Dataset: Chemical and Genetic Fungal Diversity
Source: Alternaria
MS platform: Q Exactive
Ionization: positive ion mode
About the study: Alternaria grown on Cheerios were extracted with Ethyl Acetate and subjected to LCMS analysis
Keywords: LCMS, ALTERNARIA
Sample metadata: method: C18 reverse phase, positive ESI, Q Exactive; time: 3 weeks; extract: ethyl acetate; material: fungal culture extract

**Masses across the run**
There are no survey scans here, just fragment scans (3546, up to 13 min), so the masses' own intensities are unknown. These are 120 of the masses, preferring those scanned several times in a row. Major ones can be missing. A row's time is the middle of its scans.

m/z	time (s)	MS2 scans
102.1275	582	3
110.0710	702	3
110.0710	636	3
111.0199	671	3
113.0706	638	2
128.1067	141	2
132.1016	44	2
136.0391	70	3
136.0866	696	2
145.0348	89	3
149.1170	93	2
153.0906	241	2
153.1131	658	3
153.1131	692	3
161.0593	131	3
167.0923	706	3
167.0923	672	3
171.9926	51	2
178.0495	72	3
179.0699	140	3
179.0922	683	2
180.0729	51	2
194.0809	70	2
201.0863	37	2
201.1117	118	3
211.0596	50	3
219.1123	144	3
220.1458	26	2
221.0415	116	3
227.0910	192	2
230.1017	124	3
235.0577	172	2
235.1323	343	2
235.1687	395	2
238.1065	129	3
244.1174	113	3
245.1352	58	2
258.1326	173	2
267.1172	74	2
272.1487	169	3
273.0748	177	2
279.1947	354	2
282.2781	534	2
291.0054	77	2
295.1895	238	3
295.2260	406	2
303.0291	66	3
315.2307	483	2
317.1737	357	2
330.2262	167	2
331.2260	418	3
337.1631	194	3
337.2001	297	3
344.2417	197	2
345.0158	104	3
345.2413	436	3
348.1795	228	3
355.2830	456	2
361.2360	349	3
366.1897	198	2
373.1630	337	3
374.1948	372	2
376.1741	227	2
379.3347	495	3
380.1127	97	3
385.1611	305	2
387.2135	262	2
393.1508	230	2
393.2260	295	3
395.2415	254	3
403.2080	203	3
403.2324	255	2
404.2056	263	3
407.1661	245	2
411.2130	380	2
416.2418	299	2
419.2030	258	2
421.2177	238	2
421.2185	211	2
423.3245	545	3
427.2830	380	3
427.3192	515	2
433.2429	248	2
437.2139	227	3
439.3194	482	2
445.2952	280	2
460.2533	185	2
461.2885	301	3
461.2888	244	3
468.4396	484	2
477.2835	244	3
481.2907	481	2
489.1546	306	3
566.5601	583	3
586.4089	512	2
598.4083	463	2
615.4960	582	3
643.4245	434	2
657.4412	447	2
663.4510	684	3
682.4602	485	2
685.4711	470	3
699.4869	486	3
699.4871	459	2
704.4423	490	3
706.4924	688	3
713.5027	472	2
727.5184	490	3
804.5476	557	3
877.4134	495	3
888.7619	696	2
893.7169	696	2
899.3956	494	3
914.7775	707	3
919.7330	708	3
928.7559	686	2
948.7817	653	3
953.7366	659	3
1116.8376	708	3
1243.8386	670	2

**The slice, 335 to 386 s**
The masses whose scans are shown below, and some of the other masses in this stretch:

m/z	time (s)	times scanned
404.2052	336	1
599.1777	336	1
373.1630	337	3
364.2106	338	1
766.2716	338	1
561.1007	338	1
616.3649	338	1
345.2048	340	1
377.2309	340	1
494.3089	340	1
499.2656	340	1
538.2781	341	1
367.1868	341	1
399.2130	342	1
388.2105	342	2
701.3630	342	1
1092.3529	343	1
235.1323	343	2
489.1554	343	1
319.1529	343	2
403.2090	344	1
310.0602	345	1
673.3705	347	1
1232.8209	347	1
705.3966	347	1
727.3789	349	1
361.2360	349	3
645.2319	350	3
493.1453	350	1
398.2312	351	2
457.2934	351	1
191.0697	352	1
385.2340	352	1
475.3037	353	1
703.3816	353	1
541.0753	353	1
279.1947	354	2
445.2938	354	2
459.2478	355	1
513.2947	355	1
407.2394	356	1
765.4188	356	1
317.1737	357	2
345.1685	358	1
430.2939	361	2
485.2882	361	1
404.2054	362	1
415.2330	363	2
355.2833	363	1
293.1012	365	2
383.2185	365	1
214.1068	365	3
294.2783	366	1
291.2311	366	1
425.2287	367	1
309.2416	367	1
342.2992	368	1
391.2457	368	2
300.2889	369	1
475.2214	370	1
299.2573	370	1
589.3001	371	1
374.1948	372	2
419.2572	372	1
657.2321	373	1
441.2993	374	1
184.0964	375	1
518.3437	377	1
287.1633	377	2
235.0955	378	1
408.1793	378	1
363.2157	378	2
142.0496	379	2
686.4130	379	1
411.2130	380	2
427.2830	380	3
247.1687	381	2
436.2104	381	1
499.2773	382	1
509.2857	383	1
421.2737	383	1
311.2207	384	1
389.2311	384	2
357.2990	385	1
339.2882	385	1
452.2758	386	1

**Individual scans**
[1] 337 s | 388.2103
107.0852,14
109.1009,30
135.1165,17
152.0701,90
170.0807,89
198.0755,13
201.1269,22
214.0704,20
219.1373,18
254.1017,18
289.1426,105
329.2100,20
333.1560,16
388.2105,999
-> Fragments: 289.1426 C17H21O4+, 170.0807 C8H12NO3+, 152.0701 C8H10NO2+. Ion formula C22H30NO5+; adduct and structure open.

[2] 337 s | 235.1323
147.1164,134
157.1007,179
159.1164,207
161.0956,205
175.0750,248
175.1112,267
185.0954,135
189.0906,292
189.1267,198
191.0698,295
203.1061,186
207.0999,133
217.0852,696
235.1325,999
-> Neutral losses: CH4O to 203.1061, CH2O2 to 189.1267, C2H6O to 189.0906, C2H4O2 to 175.1112. Fragment formulas: 191.0698 C11H11O3+, 189.0906 C12H13O2+, 175.1112 C12H15O+, 175.0750 C11H11O2+, 161.0956 C11H13O+, 159.1164 C12H15+. Ion formula C14H19O3+; adduct and structure open. Class: Pyrans.
Ranked candidates for C14H18O3 [M+H]+:
  Phomenin B, CC=C(C)C=C(C)c1cc(OC)c(C)c(=O)o1: 11%
  CC=C(C)C=C(C)c1oc(=O)cc(OC)c1C: 7%
  something else: 82%

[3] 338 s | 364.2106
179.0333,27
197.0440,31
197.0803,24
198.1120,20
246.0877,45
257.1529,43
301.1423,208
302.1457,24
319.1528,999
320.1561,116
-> Neutral losses: C2H7N to 319.1528. Tentative composition C20H30NO5+.

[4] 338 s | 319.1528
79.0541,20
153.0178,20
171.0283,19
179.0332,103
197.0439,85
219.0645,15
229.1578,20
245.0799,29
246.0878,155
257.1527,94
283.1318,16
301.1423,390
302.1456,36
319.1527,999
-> Peaks explained: 301.1423 C18H21O4+, 257.1527 C17H21O2+, 197.0439 C9H9O5+, 179.0332 C9H7O4+. Ion formula C18H23O5+; adduct and structure open.

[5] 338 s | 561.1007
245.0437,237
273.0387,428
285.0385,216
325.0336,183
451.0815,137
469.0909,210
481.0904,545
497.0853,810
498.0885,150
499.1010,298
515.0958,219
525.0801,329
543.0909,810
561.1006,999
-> Ion formula C29H21O12+; adduct and structure open.

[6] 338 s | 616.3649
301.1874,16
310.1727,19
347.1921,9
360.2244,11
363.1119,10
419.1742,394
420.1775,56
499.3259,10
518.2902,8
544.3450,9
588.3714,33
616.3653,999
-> Tentative composition C30H51N5NaO7+.

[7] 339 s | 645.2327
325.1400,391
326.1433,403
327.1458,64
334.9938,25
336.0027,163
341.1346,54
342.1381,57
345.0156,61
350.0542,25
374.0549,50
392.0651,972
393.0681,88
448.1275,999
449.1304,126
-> Tentative composition C33H39O13+. The selected precursor is its M+2 isotope peak.

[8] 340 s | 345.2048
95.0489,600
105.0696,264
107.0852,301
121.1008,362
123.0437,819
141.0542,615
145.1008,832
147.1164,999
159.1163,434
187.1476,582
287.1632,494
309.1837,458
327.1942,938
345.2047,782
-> Peaks explained: 327.1942 C21H27O3+, 147.1164 C11H15+. Ion formula C21H29O4+; adduct and structure open.

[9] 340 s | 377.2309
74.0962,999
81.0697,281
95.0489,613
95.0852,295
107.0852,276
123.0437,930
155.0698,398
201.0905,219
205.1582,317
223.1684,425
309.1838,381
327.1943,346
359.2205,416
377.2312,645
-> Neutral losses: H2O to 359.2205. Fragments: 359.2205 C22H31O4+, 309.1838 C21H25O2+, 223.1684 C14H23O2+, 155.0698 C8H11O3+, 123.0437 C7H7O2+, 95.0489 C6H7O+. Ion C22H33O5+, likely [M+H]+ of C22H32O5; structure open. Class: Prenol lipids.

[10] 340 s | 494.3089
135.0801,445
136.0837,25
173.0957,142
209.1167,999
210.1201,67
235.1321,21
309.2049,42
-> Peaks explained: 209.1167 C12H17O3+, 135.0801 C9H11O+. [M+NH4]+ of C27H40O7, probably CCCCOCCOCC(O)COc1ccc(C(C)(C)c2ccc(OCC(O)CO)cc2)cc1. Class: Benzene and substituted derivatives.
Ranked candidates for C27H40O7 [M+NH4]+:
  CCCCOCCOCC(O)COc1ccc(C(C)(C)c2ccc(OCC(O)CO)cc2)cc1: 78%
  something else: 22%

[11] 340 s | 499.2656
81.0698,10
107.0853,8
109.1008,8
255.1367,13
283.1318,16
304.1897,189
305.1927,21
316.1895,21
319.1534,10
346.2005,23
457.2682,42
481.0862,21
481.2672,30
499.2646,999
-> Comes out with scan 10, and the two masses fit one molecule, C27H40O7, as [M+NH4]+ there and [M+Na]+ here. The ion is then C27H40NaO7+.

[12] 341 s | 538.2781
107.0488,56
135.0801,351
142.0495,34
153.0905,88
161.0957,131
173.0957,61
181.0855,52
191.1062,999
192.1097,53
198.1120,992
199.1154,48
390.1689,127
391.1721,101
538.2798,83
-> Small ions: 135.0801 C9H11O+, 107.0488 C7H7O+. No confident formula. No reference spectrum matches.

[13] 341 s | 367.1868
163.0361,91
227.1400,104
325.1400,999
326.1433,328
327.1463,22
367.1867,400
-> Fragments: 325.1400 C18H22NaO4+, 227.1400 C14H20NaO+. Ion C21H28NaO4+, likely [M+Na]+ of C21H28O4; structure open.

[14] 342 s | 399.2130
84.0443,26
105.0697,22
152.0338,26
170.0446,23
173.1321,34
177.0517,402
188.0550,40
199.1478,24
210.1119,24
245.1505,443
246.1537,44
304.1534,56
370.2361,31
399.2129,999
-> Comes out with scan 9, and the two masses fit one molecule, C22H32O5, as [M+H]+ there and [M+Na]+ here. The ion is then C22H32NaO5+.

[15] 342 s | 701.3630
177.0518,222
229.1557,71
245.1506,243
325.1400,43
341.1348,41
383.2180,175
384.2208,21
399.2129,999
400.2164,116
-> Tentative composition C40H54NaO9+. This ion alone may not settle the call.

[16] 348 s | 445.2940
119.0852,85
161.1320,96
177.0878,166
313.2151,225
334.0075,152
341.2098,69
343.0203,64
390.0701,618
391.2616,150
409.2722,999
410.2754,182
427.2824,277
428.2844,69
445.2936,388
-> Neutral losses: H2O to 427.2824, 2 H2O to 409.2722, 3 H2O to 391.2616. Fragment formulas: 427.2824 C27H39O4+, 409.2722 C27H37O3+, 391.2616 C27H35O2+, 313.2151 C21H29O2+, 161.1320 C12H17+, 119.0852 C9H11+. Ion C27H41O5+, likely [M+H]+ of C27H40O5; structure open.

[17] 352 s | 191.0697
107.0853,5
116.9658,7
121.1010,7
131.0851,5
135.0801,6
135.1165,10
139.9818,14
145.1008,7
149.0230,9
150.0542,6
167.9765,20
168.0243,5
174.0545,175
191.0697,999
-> Reads as calcium adduct ion (CaC5H15N2O3+).

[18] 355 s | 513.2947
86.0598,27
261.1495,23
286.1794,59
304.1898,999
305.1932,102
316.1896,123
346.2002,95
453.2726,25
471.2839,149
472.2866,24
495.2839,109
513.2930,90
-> Peaks explained: 495.2839 C29H39N2O5+, 471.2839 C27H39N2O5+, 346.2002 C20H28NO4+, 316.1896 C19H26NO3+, 304.1898 C18H26NO3+, 286.1794 C18H24NO2+. Ion formula C29H41N2O6+; adduct and structure open.

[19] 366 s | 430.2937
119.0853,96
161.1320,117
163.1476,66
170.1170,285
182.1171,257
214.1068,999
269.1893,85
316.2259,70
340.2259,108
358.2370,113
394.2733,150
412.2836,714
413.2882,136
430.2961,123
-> Losses: H2O (water) to 412.2836. C26H39NO4, [M+H]+, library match (level 2). SMILES CC1CC(C)C2C(C=CC(C3(C)OC3C)C2C(=O)c2c(O)c(C(C)CC)n(C)c2O)C1

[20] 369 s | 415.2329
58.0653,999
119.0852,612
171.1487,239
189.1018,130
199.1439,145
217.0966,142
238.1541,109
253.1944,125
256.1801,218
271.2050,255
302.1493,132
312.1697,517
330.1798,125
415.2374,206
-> Fragments: 312.1697 C18H22N3O2+, 58.0653 C3H8N+. C22H30N4O4, [M+H]+: Tentoxin or an isomer (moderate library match). CC(C)CC1NC(=O)C(C)N(C)C(=O)CNC(=O)C(=Cc2ccccc2)N(C)C1=O. (Organic acids and derivatives > Carboxylic acids and derivatives)

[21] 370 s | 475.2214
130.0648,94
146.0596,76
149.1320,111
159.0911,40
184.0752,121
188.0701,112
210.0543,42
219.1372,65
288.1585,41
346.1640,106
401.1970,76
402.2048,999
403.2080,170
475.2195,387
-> Assigned ions: 402.2048 C26H28NO3+, 188.0701 C11H10NO2+, 184.0752 C12H10NO+. Ion C28H31N2O5+, likely [M+H]+ of C28H30N2O5; structure open.

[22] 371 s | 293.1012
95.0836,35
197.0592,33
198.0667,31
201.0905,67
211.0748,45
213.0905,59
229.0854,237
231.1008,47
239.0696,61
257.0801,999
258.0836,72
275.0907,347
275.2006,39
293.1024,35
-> Peaks explained: 275.0907 C15H15O5+, 257.0801 C15H13O4+, 229.0854 C14H13O3+. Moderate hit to Altenuene, COc1cc(O)c2c(c1)C1=CC(O)C(O)CC1(C)OC2=O; C15H16O6 as [M+H]+. The formula is firmer than the structure. (Organoheterocyclic compounds / Benzopyrans)

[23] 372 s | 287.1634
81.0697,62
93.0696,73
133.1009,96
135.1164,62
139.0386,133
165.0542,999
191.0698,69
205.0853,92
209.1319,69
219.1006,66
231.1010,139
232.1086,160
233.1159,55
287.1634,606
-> Ion formula C18H23O3+; adduct and structure open. Possibly formed in the source.

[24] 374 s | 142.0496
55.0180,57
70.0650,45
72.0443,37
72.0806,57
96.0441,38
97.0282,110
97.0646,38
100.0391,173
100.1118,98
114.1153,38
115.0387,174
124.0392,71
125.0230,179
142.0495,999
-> Assigned ions: 125.0230 C6H5O3+, 115.0387 C5H7O3+, 100.0391 C4H6NO2+. Ion formula C6H8NO3+; adduct and structure open.

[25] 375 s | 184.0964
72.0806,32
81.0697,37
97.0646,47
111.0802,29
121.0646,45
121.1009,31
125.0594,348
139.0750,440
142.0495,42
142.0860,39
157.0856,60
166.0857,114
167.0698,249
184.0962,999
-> Fragments: 139.0750 C8H11O2+, 125.0594 C7H9O2+. Ion C9H14NO3+, likely [M+H]+ of C9H13NO3; structure open.
Ranked candidates for C9H13NO3 [M+H]+:
  3-Aipta, CC(=O)C1=C(O)C(C(C)C)NC1=O: 15%
  something else: 85%

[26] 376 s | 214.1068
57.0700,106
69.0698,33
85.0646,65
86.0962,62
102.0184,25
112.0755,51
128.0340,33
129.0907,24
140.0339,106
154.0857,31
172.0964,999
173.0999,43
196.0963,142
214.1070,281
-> Assigned ions: 196.0963 C10H14NO3+, 172.0964 C8H14NO3+, 140.0339 C6H6NO3+, 57.0700 C4H9+. Ion formula C10H16NO4+; adduct and structure open.

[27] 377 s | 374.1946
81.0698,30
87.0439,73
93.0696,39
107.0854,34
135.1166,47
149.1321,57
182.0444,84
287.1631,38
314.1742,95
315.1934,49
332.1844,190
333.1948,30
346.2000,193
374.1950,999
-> Assigned ions: 346.2000 C20H28NO4+, 332.1844 C19H26NO4+, 314.1742 C19H24NO3+, 182.0444 C8H8NO4+, 149.1321 C11H17+, 87.0439 C4H7O2+. Ion formula C21H28NO5+; adduct and structure open.

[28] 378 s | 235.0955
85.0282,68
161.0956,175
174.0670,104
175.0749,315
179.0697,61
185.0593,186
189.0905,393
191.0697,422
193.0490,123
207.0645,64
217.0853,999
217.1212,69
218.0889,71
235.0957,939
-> Peaks explained: 217.0853 C13H13O3+, 191.0697 C11H11O3+, 189.0905 C12H13O2+. Ion C13H15O4+, likely [M+H]+ of C13H14O4; structure open.

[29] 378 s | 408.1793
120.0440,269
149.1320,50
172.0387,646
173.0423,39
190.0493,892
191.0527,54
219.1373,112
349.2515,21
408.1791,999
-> Peaks explained: 190.0493 C10H8NO3+, 172.0387 C10H6NO2+, 120.0440 C7H6NO+. Tentative composition C24H26NO5+.

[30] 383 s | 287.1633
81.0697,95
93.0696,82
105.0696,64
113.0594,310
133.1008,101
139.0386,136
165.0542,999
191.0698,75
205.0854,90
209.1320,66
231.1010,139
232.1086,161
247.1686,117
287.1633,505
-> Fragment formulas: 231.1010 C14H15O3+, 165.0542 C9H9O3+, 139.0386 C7H7O3+, 133.1008 C10H13+, 113.0594 C6H9O2+, 81.0697 C6H9+. Ion formula C18H23O3+; adduct and structure open.

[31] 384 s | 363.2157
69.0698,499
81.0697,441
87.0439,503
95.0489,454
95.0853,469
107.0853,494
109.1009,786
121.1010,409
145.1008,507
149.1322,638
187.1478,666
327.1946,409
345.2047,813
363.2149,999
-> Fragments: 345.2047 C21H29O4+, 187.1478 C14H19+, 109.1009 C8H13+. Ion C21H31O5+, likely [M+H]+ of C21H30O5; structure open.

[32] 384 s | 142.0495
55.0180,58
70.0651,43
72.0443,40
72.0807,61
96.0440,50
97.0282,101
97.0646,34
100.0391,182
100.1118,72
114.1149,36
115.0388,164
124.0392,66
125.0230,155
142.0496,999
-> Fragment formulas: 125.0230 C6H5O3+, 115.0388 C5H7O3+, 100.0391 C4H6NO2+. Ion formula C6H8NO3+; adduct and structure open.

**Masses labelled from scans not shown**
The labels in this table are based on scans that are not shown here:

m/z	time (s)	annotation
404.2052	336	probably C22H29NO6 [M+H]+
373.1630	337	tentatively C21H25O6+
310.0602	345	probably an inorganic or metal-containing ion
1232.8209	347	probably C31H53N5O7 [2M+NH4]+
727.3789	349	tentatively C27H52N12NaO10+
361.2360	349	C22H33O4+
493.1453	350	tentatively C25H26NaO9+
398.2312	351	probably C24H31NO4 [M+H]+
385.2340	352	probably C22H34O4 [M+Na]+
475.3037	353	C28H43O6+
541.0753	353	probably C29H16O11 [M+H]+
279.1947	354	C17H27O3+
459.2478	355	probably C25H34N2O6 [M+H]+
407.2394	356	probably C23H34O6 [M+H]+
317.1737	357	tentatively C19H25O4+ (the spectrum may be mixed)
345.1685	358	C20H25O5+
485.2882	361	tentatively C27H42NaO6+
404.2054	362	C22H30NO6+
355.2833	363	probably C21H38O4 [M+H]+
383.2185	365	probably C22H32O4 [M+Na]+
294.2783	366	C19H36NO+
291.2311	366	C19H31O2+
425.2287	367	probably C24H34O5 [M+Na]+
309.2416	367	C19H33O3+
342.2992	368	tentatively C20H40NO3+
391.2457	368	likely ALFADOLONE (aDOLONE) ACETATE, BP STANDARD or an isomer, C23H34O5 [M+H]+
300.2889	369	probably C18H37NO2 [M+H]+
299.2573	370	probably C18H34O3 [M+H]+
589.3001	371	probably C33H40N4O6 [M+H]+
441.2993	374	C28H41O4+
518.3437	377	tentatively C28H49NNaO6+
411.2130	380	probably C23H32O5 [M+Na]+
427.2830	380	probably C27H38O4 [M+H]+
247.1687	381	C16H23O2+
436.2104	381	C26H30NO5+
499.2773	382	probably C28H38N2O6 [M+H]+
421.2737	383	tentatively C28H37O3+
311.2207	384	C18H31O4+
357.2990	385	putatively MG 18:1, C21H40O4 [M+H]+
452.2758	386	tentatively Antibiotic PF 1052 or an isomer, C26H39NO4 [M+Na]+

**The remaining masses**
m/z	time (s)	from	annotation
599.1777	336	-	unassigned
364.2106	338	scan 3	tentatively C20H30NO5+
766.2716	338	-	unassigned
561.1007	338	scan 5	C29H21O12+
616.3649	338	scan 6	tentatively C30H51N5NaO7+
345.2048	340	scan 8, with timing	probably [M+H]+ of the molecule that gives 367.1868 (C21H28O4)
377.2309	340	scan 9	probably C22H32O5 [M+H]+
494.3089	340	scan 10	likely CCCCOCCOCC(O)COc1ccc(C(C)(C)c2ccc(OCC(O)CO)cc2)cc1, C27H40O7 [M+NH4]+, usually a lab contaminant
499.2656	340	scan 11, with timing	probably [M+Na]+ of the molecule that gives 494.3089 (C27H40O7), usually a lab contaminant
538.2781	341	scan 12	unassigned
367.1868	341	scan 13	probably C21H28O4 [M+Na]+
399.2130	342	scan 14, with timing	probably [M+Na]+ of the molecule that gives 377.2309 (C22H32O5)
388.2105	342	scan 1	C22H30NO5+
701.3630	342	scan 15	tentatively C40H54NaO9+
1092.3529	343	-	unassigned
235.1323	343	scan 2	C14H19O3+
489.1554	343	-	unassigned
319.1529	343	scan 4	C18H23O5+
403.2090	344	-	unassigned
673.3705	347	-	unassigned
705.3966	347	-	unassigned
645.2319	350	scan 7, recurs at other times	perhaps an isotope peak of C33H39O13+ (perhaps background, or a peak's tail)
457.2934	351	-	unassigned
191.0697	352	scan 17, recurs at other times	probably a calcium adduct ion (perhaps background, or a peak's tail)
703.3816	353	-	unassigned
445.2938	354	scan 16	probably C27H40O5 [M+H]+
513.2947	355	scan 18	C29H41N2O6+
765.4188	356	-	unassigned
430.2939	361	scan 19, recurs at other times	putatively CCC(C)c1c(O)c(C(=O)C2C3C(C)CC(C)CC3C=CC2C2(C)OC2C)c(O)n1C, C26H39NO4 [M+H]+ (perhaps background, or a peak's tail)
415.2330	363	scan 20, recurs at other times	tentatively Tentoxin or an isomer, C22H30N4O4 [M+H]+ (perhaps background, or a peak's tail)
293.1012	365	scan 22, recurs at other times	tentatively Altenuene or an isomer, C15H16O6 [M+H]+ (perhaps background, or a peak's tail)
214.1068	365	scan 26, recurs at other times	C10H16NO4+ (perhaps background, or a peak's tail)
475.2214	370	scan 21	probably C28H30N2O5 [M+H]+
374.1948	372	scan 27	C21H28NO5+
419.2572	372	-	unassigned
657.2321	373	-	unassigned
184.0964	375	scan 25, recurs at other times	probably C9H13NO3 [M+H]+ (perhaps background, or a peak's tail)
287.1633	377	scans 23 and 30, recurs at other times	C18H23O3+ (perhaps background, or a peak's tail)
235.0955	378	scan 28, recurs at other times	probably C13H14O4 [M+H]+ (perhaps background, or a peak's tail)
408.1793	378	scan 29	tentatively C24H26NO5+
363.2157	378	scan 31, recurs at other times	probably C21H30O5 [M+H]+ (perhaps background, or a peak's tail)
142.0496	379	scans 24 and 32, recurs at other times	C6H8NO3+ (perhaps background, or a peak's tail)
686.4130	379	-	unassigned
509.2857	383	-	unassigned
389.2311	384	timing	probably [M+H]+ of the molecule that gives 411.2130 (C23H32O5)
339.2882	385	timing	probably [M+H-H2O]+ of the molecule that gives 357.2990 (putatively MG 18:1)

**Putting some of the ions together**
- At 340 s, 2 masses probably come from one molecule, C22H32O5: 377.2309 [M+H]+ and 399.2130 [M+Na]+.
- At 340 s, 2 masses probably come from one molecule, likely CCCCOCCOCC(O)COc1ccc(C(C)(C)c2ccc(OCC(O)CO)cc2)cc1 (C27H40O7), usually a lab contaminant: 494.3089 [M+NH4]+ and 499.2656 [M+Na]+.
- At 341 s, 2 masses probably come from one molecule, C21H28O4: 367.1868 [M+Na]+ and 345.2048 [M+H]+.
- At 380 s, 2 masses probably come from one molecule, C23H32O5: 411.2130 [M+Na]+ and 389.2311 [M+H]+.
- At 385 s, 2 masses probably come from one molecule, putatively MG 18:1 (C21H40O4): 357.2990 [M+H]+ and 339.2882 [M+H-H2O]+.